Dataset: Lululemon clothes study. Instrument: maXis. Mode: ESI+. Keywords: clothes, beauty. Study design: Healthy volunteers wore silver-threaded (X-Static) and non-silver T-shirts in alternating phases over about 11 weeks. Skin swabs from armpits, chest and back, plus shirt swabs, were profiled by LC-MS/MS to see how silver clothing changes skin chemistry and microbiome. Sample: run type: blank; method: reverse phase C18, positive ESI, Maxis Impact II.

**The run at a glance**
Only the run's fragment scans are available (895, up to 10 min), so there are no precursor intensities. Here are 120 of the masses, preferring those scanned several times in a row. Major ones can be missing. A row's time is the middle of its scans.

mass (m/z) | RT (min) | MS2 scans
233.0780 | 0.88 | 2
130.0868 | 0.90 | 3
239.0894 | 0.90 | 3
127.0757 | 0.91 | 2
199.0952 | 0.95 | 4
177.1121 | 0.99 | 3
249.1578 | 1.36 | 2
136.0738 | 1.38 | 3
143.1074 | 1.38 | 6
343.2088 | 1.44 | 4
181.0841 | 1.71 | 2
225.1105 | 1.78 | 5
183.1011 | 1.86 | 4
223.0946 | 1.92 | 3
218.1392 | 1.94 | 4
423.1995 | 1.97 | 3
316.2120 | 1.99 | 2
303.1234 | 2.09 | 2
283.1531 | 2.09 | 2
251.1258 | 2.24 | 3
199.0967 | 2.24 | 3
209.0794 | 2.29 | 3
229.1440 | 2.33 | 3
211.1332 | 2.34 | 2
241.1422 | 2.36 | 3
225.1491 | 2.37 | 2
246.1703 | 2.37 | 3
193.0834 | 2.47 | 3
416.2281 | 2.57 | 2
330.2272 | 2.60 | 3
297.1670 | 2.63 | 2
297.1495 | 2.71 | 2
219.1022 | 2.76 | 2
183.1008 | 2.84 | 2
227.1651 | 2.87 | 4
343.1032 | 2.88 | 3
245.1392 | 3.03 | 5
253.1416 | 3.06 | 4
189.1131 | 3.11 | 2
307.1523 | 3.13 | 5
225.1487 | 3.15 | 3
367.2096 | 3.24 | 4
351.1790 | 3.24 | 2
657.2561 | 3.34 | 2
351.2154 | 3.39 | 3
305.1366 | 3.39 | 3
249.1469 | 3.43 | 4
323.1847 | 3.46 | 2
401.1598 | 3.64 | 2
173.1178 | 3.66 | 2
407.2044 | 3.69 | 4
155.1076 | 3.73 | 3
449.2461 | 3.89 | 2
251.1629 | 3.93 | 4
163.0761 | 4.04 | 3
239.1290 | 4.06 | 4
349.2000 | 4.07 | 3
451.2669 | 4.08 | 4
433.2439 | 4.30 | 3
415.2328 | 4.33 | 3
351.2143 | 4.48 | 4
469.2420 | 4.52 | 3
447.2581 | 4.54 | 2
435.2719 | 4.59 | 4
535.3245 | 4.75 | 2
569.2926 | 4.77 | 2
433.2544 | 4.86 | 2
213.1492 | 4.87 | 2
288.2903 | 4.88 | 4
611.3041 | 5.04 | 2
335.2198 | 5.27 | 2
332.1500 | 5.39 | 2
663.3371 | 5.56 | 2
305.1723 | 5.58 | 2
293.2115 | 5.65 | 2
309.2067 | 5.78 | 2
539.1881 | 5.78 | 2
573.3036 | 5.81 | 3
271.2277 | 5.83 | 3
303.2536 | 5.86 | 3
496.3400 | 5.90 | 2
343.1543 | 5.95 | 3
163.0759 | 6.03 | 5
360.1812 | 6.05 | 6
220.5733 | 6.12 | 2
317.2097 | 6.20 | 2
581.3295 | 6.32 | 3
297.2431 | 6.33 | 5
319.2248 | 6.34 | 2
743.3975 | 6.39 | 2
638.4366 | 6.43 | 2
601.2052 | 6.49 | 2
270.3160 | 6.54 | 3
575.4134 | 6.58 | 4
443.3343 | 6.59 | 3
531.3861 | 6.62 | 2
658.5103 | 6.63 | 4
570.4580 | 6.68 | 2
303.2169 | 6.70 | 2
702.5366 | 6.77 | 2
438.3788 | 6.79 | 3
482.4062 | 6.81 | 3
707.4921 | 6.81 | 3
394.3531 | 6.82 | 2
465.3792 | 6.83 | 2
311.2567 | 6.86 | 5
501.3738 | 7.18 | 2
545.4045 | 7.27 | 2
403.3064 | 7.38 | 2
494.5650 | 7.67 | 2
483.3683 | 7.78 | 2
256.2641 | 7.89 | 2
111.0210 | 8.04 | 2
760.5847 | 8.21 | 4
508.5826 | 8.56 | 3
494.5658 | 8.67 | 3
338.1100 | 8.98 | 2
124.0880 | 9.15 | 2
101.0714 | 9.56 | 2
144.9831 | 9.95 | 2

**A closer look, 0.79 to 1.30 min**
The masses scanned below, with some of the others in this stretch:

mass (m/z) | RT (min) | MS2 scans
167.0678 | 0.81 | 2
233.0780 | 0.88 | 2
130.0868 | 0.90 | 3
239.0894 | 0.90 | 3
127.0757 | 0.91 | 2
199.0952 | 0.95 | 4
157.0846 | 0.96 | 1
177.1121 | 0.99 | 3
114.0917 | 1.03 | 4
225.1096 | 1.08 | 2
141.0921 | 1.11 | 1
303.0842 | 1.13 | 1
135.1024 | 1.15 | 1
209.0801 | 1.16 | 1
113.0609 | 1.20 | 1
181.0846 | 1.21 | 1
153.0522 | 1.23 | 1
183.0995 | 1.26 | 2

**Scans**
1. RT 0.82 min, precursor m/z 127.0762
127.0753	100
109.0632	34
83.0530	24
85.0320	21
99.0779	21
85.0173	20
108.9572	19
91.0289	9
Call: C7H11O2+; most likely C7H10O2 as [M+H]+. No structure assigned.

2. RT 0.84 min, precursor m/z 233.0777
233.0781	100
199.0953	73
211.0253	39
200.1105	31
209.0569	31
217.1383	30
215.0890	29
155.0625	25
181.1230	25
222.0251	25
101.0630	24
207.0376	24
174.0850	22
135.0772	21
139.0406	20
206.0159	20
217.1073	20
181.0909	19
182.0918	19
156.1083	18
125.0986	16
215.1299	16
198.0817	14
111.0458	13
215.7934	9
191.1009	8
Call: Ion formula probably C11H14NaO4+. Another ion of the same compound would help confirm this. Much of the strong signal is not assigned to this ion.

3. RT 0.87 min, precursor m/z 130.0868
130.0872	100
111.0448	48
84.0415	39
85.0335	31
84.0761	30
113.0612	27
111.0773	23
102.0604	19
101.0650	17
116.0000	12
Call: Mass differences fit NH3 to 113.0612. Ion formula C6H12NO2+; adduct and structure open. This scan alone may not settle the call. Much of the strong signal is not assigned to this ion.

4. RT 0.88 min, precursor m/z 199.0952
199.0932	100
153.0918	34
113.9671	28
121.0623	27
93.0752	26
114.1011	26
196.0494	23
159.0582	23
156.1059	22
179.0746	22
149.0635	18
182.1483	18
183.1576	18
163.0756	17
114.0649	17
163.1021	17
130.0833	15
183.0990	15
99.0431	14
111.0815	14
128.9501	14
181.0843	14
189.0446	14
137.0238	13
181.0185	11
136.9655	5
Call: Mass differences fit H2O to 181.0843, 2 H2O to 163.0756. No confident formula. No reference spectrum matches.

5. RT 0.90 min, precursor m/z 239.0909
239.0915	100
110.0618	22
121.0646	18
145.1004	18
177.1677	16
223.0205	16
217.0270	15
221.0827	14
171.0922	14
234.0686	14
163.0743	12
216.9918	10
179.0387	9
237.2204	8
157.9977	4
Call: Mass differences fit H2O to 221.0827. Ion formula probably C10H16NaO5+. Another ion of the same compound would help confirm this.

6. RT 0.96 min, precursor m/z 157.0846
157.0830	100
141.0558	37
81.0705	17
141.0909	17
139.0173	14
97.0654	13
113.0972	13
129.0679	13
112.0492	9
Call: Ion formula probably C6H14NaO3+. This scan alone may not settle the call.

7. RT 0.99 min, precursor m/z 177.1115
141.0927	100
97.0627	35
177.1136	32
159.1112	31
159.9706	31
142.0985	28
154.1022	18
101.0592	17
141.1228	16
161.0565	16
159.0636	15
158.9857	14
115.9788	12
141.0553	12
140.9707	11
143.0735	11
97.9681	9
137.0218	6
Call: Ion formula probably C8H17O4+. Much of the strong signal is not assigned to this ion.

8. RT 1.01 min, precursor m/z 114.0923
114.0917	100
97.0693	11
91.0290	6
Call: Ion formula C6H12NO+; adduct and structure open. This scan alone may not settle the call.

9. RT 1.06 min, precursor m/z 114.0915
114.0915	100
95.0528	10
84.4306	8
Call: Ion formula C6H12NO+; adduct and structure open. This scan alone may not settle the call.

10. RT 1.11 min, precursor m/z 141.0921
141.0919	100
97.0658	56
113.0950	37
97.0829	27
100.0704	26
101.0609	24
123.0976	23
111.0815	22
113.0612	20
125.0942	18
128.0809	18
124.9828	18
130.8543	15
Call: Mass differences fit C2H4 to 113.0612, CH2O to 111.0815. Ion formula probably C8H13O2+. This scan alone may not settle the call.

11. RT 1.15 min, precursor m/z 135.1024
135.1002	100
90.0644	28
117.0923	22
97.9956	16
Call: Mass differences fit H2O to 117.0923. Ion formula C6H15O3+; adduct and structure open. This scan alone may not settle the call.

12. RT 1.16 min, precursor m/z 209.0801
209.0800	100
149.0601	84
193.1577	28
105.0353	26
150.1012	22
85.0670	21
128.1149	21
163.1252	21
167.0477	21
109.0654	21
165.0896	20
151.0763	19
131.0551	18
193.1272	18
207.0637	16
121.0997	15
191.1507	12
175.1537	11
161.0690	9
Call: Mass differences fit CO2 to 165.0896, C2H4O2 to 149.0601. No confident formula. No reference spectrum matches.

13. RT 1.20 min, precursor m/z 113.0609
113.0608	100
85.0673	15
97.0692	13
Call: Mass differences fit CO to 85.0673. Ion formula C6H9O2+; adduct and structure open. This scan alone may not settle the call.

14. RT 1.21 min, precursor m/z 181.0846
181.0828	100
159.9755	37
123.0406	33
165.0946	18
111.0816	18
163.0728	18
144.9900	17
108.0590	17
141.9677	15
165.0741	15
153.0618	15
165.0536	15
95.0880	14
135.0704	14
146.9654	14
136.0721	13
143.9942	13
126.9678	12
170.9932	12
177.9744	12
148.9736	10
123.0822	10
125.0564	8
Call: Ion formula probably C8H14NaO3+. Another ion of the same compound would help confirm this. Much of the strong signal is not assigned to this ion.

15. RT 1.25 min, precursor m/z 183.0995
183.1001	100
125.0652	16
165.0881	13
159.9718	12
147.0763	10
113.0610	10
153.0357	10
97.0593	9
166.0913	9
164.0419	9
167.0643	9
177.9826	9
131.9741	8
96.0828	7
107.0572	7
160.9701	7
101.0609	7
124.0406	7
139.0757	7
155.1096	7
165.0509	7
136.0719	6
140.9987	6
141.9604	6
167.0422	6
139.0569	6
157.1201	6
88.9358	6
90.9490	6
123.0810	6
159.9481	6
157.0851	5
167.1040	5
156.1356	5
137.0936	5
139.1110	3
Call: Mass differences fit H2O to 165.0881, CO2 to 139.1110, CH2O2 to 137.0936. Ion formula probably C10H15O3+. This scan alone may not settle the call.

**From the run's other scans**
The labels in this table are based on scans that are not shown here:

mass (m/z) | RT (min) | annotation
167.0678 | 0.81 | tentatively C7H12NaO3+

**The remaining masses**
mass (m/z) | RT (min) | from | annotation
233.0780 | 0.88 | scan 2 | tentatively C11H14NaO4+ (the spectrum may be mixed)
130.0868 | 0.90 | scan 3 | probably C6H12NO2+ (the spectrum may be mixed)
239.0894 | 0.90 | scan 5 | tentatively C10H16NaO5+
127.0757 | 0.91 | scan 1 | probably C7H10O2 [M+H]+
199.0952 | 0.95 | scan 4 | unlabelled
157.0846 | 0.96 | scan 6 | tentatively C6H14NaO3+
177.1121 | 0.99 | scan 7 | tentatively C8H17O4+ (the spectrum may be mixed)
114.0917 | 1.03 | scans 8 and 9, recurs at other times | probably C6H12NO+ (perhaps background, or a peak's tail)
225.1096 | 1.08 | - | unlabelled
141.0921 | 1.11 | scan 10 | tentatively C8H13O2+
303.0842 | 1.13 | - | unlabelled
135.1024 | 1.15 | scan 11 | probably C6H15O3+
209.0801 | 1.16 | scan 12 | unlabelled
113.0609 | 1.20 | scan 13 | probably C6H9O2+
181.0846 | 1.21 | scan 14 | tentatively C8H14NaO3+ (the spectrum may be mixed)
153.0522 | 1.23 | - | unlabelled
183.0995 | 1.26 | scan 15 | tentatively C10H15O3+